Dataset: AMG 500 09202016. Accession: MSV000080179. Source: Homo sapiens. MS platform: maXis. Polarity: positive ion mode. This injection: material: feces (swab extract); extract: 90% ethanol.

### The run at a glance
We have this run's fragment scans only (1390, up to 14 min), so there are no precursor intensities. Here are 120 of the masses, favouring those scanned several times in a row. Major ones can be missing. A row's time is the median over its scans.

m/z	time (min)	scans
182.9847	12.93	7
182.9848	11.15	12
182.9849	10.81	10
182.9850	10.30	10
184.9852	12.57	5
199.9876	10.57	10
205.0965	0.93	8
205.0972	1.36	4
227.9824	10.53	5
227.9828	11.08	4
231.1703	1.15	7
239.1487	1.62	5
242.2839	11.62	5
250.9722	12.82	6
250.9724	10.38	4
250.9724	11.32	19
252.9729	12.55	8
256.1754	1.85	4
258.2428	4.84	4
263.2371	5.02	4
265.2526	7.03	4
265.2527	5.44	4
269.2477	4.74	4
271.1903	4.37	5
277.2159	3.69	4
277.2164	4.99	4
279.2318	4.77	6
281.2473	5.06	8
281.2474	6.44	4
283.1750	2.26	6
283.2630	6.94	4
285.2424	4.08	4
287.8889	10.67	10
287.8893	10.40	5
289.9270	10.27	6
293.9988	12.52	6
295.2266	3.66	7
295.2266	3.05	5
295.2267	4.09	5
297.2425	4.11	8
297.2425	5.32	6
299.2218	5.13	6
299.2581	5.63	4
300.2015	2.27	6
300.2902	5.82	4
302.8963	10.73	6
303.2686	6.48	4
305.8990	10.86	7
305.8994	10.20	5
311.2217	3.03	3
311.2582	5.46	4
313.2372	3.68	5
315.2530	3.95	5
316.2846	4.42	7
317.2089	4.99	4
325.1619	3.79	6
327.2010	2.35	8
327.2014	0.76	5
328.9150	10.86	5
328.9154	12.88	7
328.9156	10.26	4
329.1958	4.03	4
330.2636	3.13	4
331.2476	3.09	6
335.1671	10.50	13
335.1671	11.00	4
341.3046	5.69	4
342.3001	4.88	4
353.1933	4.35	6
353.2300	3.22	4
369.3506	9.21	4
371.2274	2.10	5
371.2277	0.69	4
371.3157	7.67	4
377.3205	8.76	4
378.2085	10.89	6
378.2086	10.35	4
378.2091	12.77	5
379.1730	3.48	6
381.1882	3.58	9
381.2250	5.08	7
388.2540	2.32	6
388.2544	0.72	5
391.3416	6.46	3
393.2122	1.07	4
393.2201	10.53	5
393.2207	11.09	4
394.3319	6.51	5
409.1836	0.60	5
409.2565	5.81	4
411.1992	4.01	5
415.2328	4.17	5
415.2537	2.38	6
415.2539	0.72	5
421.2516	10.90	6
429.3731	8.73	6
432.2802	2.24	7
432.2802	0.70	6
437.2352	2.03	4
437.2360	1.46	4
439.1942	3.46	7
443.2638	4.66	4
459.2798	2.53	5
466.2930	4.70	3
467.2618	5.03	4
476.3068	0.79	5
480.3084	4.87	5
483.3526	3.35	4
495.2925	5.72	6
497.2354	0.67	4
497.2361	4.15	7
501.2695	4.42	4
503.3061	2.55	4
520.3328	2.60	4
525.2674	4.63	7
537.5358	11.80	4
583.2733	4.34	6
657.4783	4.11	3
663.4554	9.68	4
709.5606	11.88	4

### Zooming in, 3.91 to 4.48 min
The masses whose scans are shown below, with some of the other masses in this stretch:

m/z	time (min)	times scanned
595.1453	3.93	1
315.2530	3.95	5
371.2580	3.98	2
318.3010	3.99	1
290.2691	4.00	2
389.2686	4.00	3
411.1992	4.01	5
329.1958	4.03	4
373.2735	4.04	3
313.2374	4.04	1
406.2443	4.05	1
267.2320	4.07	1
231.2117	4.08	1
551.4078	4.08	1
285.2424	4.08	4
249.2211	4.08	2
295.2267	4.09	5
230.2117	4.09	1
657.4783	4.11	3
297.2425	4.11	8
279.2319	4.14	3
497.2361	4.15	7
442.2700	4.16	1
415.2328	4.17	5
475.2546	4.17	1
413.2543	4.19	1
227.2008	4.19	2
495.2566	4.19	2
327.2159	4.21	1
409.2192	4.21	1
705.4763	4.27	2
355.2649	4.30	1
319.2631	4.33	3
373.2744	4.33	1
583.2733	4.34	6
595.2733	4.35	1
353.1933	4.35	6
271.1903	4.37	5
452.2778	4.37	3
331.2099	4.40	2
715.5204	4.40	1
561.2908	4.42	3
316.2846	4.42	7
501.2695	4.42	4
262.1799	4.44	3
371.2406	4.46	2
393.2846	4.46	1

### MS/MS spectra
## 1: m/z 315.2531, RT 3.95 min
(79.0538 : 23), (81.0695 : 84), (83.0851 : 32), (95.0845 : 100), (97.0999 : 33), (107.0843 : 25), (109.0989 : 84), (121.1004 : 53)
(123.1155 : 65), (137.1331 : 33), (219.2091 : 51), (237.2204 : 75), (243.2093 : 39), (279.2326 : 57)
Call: Ion formula C18H35O4+; adduct and structure open. Estimated probability 1.00.
Assigned peaks: 79.0538: C6H7+; 81.0695: C6H9+; 83.0851: C6H11+; 95.0845: C7H11+; 97.0999: C7H13+; 107.0843: C8H11+; 121.1004: C9H13+; 123.1155: C9H15+; 219.2091: C16H27+; 237.2204: C16H29O+ (loss of C2H6O3); 243.2093: C18H27+

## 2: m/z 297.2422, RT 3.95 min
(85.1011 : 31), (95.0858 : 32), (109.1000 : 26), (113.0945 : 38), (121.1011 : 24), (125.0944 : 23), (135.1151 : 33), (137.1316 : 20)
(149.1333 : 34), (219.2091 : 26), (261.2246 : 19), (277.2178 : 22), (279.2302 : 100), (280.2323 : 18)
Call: Ion formula C18H33O3+; adduct and structure open. Estimated probability 1.00.
Assigned peaks: 85.1011: C6H13+; 95.0858: C7H11+; 109.1000: C8H13+; 121.1011: C9H13+; 137.1316: C10H17+; 219.2091: C16H27+ (loss of C2H6O3); 279.2302: C18H31O2+ (loss of H2O)

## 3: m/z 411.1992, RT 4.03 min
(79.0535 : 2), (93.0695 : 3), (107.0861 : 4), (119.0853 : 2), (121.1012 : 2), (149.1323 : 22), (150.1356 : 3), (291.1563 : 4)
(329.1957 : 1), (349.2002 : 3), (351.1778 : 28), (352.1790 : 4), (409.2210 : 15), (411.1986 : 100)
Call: Likely formula C19H32O8 ([M+Na]+, ion C19H32NaO8+). Estimated probability 0.99.
Assigned peaks: 79.0535: C6H7+; 93.0695: C7H9+; 119.0853: C9H11+; 121.1012: C9H13+; 149.1323: C11H17+; 291.1563: C15H24NaO4+; 329.1957: C17H29O6+ (loss of C2H3NaO2); 351.1778: C19H27O6+; 411.1986: C19H32NaO8+ precursor

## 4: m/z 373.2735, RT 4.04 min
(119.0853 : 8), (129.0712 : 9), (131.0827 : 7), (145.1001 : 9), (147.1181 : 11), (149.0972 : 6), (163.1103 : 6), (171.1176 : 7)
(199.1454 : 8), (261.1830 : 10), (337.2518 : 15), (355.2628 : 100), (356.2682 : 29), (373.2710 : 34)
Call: Ion formula C24H37O3+; adduct and structure open. Estimated probability 1.00.
Assigned peaks: 119.0853: C9H11+; 145.1001: C11H13+; 163.1103: C11H15O+; 261.1830: C17H25O2+; 337.2518: C24H33O+ (loss of 2 H2O); 355.2628: C24H35O2+ (loss of H2O); 373.2710: C24H37O3+ precursor

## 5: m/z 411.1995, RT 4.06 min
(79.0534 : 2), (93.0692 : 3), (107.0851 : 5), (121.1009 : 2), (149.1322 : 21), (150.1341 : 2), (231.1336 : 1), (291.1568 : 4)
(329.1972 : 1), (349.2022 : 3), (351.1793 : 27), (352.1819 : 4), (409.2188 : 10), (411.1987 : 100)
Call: Likely formula C19H32O8 ([M+Na]+, ion C19H32NaO8+). Estimated probability 0.99. Likely class: Carboxylic acids and derivatives.
Assigned peaks: 79.0534: C6H7+; 93.0692: C7H9+; 107.0851: C8H11+; 121.1009: C9H13+; 149.1322: C11H17+; 231.1336: C13H20NaO2+; 291.1568: C17H23O4+; 351.1793: C19H27O6+; 411.1987: C19H32NaO8+ precursor

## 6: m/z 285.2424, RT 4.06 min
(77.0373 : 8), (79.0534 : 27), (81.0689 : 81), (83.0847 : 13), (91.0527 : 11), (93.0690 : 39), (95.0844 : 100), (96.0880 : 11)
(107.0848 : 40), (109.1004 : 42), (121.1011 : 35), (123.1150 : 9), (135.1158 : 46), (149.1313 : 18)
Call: Ion formula C17H33O3+; adduct and structure open. Estimated probability 0.99.
Assigned peaks: 77.0373: C6H5+; 79.0534: C6H7+; 81.0689: C6H9+; 83.0847: C6H11+; 93.0690: C7H9+; 95.0844: C7H11+; 107.0848: C8H11+; 109.1004: C8H13+; 121.1011: C9H13+; 135.1158: C10H15+; 149.1313: C11H17+

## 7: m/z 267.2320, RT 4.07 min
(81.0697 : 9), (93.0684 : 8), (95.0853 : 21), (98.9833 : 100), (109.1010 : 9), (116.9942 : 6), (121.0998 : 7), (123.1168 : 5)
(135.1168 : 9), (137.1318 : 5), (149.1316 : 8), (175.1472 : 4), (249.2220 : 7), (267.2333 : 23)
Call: Tentative composition C17H31O2+. Much of the strong signal is not assigned to this ion.

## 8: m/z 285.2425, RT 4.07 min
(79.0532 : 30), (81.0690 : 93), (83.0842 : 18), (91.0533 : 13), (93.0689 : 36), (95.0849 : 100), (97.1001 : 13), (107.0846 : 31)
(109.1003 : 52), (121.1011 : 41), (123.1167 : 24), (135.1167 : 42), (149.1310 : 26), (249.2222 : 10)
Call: Ion formula C17H33O3+; adduct and structure open. Estimated probability 0.99.
Assigned peaks: 79.0532: C6H7+; 81.0690: C6H9+; 83.0842: C6H11+; 91.0533: C7H7+; 93.0689: C7H9+; 95.0849: C7H11+; 97.1001: C7H13+; 107.0846: C8H11+; 109.1003: C8H13+; 121.1011: C9H13+; 123.1167: C9H15+; 135.1167: C10H15+; 149.1310: C11H17+

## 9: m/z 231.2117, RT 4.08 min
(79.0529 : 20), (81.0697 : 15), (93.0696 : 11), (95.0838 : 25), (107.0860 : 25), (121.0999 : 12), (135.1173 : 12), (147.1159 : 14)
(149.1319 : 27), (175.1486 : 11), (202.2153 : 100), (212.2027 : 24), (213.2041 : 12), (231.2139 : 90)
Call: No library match. Formula: undetermined. Neutral losses: C4H8 to 175.1486. By mass alone: 149.1319 C11H17+, 147.1159 C11H15+, 93.0696 C7H9+, 81.0697 C6H9+.

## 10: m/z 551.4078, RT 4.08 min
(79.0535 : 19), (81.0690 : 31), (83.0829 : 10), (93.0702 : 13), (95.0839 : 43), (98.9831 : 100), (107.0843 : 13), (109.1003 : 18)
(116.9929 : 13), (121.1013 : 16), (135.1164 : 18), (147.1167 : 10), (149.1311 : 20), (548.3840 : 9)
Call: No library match. Formula: undetermined. By mass alone: 147.1167 C11H15+, 135.1164 C10H15+, 121.1013 C9H13+, 109.1003 C8H13+, 81.0690 C6H9+, 79.0535 C6H7+.

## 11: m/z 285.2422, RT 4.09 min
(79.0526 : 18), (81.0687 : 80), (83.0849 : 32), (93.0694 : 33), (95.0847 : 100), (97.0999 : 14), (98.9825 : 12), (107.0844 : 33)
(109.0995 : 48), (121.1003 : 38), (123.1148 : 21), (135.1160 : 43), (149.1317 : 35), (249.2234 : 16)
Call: Ion formula C17H33O3+; adduct and structure open. Estimated probability 0.99.
Assigned peaks: 81.0687: C6H9+; 83.0849: C6H11+; 93.0694: C7H9+; 95.0847: C7H11+; 97.0999: C7H13+; 107.0844: C8H11+; 121.1003: C9H13+; 135.1160: C10H15+; 149.1317: C11H17+

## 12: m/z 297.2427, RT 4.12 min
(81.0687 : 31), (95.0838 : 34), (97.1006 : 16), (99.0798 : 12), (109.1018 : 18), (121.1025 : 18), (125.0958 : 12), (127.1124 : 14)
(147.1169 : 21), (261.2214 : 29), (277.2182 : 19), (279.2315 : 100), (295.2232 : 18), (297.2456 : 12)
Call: Ion formula C18H33O3+; adduct and structure open. Estimated probability 1.00.
Assigned peaks: 81.0687: C6H9+; 97.1006: C7H13+; 99.0798: C6H11O+; 125.0958: C8H13O+; 147.1169: C11H15+; 279.2315: C18H31O2+ (loss of H2O)

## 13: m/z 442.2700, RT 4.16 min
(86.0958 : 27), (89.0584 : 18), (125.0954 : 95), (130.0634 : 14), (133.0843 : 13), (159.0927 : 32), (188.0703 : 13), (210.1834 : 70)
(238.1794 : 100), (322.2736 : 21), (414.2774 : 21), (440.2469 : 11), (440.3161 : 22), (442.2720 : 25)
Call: Likely formula C25H35N3O4 ([M+H]+, ion C25H36N3O4+). Estimated probability 0.78.
Assigned peaks: 86.0958: C5H12N+; 125.0954: C8H13O+; 188.0703: C11H10NO2+; 210.1834: C13H24NO+; 238.1794: C14H24NO2+; 442.2720: C25H36N3O4+ precursor

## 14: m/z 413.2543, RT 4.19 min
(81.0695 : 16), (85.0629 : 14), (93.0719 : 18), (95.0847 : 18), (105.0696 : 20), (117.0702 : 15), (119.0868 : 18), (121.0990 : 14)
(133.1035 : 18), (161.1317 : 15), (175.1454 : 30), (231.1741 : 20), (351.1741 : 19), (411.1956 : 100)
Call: Tentative composition C22H37O7+. A better scan would help confirm this. Much of the strong signal is not assigned to this ion.

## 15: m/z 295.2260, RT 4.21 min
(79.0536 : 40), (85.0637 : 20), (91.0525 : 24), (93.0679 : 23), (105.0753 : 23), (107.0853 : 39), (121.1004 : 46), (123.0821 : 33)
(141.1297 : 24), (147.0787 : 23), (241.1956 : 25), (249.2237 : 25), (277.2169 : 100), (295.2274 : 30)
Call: Tentative composition C18H31O3+. Much of the strong signal is not assigned to this ion.

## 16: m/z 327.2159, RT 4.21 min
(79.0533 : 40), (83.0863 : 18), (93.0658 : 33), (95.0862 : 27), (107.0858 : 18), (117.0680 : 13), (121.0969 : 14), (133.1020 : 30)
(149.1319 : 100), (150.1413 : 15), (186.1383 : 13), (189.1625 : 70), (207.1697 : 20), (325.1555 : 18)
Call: Tentative composition C18H31O5+.

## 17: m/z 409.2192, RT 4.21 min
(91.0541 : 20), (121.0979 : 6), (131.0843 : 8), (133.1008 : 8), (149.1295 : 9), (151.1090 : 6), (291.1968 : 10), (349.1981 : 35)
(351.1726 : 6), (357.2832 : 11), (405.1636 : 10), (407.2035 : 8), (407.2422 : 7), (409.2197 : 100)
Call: Tentative composition C20H34NaO7+.

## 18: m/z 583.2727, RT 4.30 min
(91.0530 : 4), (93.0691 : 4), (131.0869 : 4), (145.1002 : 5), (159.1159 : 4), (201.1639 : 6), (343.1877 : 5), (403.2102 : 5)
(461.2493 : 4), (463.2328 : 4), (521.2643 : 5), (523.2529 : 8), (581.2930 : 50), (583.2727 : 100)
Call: Tentative composition C27H44NaO12+. This ion alone may not settle the call.

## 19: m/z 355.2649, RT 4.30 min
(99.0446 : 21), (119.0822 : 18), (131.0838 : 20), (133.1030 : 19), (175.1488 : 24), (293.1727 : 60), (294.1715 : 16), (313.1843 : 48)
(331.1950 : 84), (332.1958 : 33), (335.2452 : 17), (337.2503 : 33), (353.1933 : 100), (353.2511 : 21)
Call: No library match. Formula: undetermined.

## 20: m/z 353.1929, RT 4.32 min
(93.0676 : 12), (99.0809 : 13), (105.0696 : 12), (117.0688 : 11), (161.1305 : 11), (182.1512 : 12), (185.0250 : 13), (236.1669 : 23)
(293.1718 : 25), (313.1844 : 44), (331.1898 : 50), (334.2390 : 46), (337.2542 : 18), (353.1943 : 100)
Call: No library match. Formula: undetermined. Neutral losses: C2H4O2 to 293.1718. By mass alone: 117.0688 C9H9+, 105.0696 C8H9+.

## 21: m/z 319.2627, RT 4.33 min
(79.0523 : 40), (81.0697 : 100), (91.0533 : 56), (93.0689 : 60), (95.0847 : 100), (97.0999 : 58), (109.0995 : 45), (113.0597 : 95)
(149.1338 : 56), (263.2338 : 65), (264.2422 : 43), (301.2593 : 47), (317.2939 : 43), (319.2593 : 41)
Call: Ion formula C21H35O2+; adduct and structure open.

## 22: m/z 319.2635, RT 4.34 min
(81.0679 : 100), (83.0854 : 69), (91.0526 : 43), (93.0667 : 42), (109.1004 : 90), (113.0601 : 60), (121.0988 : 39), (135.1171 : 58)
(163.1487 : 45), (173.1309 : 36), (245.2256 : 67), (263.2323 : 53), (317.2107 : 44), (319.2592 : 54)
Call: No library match. Formula: undetermined. By mass alone: 109.1004 C8H13+, 83.0854 C6H11+.

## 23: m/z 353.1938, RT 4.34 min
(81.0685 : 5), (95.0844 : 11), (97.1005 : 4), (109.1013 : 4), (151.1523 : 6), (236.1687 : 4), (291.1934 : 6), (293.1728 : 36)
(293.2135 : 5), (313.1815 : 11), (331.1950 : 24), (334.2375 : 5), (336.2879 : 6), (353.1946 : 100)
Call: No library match. Formula: undetermined. Neutral losses: C2H4O2 to 293.1728. By mass alone: 109.1013 C8H13+, 97.1005 C7H13+, 95.0844 C7H11+.

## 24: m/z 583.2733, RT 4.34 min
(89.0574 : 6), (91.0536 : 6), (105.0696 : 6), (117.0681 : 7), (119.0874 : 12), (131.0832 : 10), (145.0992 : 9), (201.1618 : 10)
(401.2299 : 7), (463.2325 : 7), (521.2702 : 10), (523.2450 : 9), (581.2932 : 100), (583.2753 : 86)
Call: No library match. Formula: undetermined. By mass alone: 105.0696 C8H9+, 91.0536 C7H7+.

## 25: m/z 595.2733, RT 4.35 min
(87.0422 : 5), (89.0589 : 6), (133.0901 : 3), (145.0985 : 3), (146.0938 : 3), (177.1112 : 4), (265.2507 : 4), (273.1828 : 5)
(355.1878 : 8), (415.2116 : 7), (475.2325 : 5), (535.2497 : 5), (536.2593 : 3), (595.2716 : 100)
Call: Tentative composition C28H44NaO12+. A better scan would help confirm this. Estimated probability 0.76.
Assigned peaks: 89.0589: C4H9O2+; 177.1112: C8H17O4+; 265.2507: C18H33O+; 273.1828: C18H25O2+; 355.1878: C20H28NaO4+; 535.2497: C26H40NaO10+ (loss of C2H4O2); 536.2593: C28H40O10+•; 595.2716: C28H44NaO12+ precursor

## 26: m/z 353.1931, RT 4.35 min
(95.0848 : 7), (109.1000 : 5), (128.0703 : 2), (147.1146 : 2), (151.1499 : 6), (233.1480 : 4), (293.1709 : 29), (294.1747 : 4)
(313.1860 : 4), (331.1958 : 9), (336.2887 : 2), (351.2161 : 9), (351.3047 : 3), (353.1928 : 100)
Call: Ion formula C17H30NaO6+; adduct and structure open. A better scan would help confirm this. Estimated probability 0.93.
Assigned peaks: 95.0848: C7H11+; 109.1000: C8H13+; 293.1709: C15H26NaO4+ (loss of C2H4O2); 353.1928: C17H30NaO6+ precursor

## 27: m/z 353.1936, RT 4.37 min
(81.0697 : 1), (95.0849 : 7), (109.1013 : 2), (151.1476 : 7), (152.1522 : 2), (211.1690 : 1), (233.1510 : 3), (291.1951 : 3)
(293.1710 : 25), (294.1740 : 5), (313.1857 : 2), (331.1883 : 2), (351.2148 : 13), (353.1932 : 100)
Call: Likely formula C17H30O6 ([M+Na]+, ion C17H30NaO6+). Estimated probability 0.98.
Assigned peaks: 81.0697: C6H9+; 95.0849: C7H11+; 109.1013: C8H13+; 151.1476: C11H19+; 211.1690: C13H23O2+; 233.1510: C13H22NaO2+; 293.1710: C15H26NaO4+ (loss of C2H4O2); 353.1932: C17H30NaO6+ precursor
Ranked candidates for C17H30O6 [M+Na]+: (3,7-diacetyloxy-2,8-dimethylnonan-5-yl) acetate, CC(=O)OC(CC(OC(C)=O)C(C)C)CC(OC(C)=O)C(C)C: 11%; 2,2-bis(acetyloxymethyl)nonyl acetate, CCCCCCCC(COC(C)=O)(COC(C)=O)COC(C)=O: 11%; not listed: 78%

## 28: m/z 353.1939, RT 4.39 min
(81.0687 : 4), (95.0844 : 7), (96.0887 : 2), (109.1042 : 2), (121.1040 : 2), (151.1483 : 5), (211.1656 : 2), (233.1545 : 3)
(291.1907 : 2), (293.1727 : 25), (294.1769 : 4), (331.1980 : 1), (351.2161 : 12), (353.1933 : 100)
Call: Ion formula C17H30NaO6+; adduct and structure open. A better scan would help confirm this. Estimated probability 0.92.
Assigned peaks: 81.0687: C6H9+; 95.0844: C7H11+; 151.1483: C11H19+; 211.1656: C11H24NaO2+; 291.1907: C16H28NaO3+ (loss of CH2O3); 293.1727: C17H25O4+; 353.1933: C17H30NaO6+ precursor

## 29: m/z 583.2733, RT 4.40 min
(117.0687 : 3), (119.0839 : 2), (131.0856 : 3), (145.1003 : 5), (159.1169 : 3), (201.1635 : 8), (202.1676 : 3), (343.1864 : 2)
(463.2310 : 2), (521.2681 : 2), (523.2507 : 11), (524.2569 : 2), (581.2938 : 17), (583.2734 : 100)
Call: Tentative composition C27H44NaO12+. This ion alone may not settle the call. Estimated probability 0.51.
Assigned peaks: 117.0687: C9H9+; 131.0856: C10H11+; 145.1003: C11H13+; 159.1169: C12H15+; 201.1635: C15H21+; 343.1864: C19H28NaO4+; 463.2310: C25H35O8+; 521.2681: C26H42NaO9+ (loss of CH2O3); 583.2734: C27H44NaO12+ precursor

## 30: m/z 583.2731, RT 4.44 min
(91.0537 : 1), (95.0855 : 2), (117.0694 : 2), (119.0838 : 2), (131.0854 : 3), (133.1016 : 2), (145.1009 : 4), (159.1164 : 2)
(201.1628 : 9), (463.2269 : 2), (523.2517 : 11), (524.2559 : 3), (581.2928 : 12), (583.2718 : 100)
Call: Tentative composition C27H44NaO12+. This ion alone may not settle the call. Estimated probability 0.52.
Assigned peaks: 91.0537: C7H7+; 95.0855: C7H11+; 117.0694: C9H9+; 131.0854: C10H11+; 133.1016: C10H13+; 145.1009: C11H13+; 159.1164: C12H15+; 201.1628: C15H21+; 463.2269: C23H36NaO8+; 523.2517: C27H39O10+; 583.2718: C27H44NaO12+ precursor

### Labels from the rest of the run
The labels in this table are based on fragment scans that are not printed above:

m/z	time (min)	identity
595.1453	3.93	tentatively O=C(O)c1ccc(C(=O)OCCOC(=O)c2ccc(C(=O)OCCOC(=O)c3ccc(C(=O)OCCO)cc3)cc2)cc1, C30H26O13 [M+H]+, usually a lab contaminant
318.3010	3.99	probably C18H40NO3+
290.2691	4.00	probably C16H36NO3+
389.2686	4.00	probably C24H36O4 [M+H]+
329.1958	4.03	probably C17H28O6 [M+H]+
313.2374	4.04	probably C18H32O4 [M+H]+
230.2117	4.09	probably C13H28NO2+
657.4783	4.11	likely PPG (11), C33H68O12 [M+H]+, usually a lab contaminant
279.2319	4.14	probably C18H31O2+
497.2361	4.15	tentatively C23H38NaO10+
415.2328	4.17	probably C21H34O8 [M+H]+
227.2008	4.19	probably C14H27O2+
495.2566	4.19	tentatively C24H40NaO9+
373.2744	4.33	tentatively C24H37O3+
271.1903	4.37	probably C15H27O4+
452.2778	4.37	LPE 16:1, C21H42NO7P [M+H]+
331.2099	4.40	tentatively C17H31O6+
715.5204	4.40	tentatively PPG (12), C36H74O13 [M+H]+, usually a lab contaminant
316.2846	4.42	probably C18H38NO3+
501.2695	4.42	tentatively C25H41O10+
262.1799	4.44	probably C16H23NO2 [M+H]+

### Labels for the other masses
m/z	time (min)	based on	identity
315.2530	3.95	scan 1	C18H35O4+
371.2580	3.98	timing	probably [M+H-H2O]+ of the molecule that gives 389.2686 (C24H36O4)
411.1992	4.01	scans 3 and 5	probably C19H32O8 [M+Na]+
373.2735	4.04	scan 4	C24H37O3+
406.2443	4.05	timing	probably [M+NH4]+ of the molecule that gives 411.1992 (C19H32O8)
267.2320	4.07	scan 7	tentatively C17H31O2+ (the spectrum may be mixed)
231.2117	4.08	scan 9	unknown
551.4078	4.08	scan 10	unknown
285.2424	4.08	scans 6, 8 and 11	C17H33O3+
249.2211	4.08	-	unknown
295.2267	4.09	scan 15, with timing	probably [M+H-H2O]+ of the molecule that gives 313.2374 (C18H32O4)
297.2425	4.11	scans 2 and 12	C18H33O3+
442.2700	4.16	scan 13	probably C25H35N3O4 [M+H]+
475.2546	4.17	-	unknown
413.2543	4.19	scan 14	tentatively C22H37O7+ (the spectrum may be mixed)
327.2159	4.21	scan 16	tentatively C18H31O5+
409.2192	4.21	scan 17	tentatively C20H34NaO7+
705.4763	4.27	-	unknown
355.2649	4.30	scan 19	unknown
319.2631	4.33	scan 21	probably C21H35O2+
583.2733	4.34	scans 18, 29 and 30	tentatively C27H44NaO12+
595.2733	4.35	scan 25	tentatively C28H44NaO12+
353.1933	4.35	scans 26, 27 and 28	probably C17H30O6 [M+Na]+
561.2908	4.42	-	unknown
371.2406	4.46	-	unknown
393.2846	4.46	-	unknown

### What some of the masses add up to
- At 4.00 min, 2 masses probably come from one molecule, C24H36O4: 389.2686 [M+H]+ and 371.2580 [M+H-H2O]+.
- At 4.01 min, 2 masses probably come from one molecule, C19H32O8: 411.1992 [M+Na]+ and 406.2443 [M+NH4]+.
- At 4.04 min, 2 masses probably come from one molecule, C18H32O4: 313.2374 [M+H]+ and 295.2267 [M+H-H2O]+.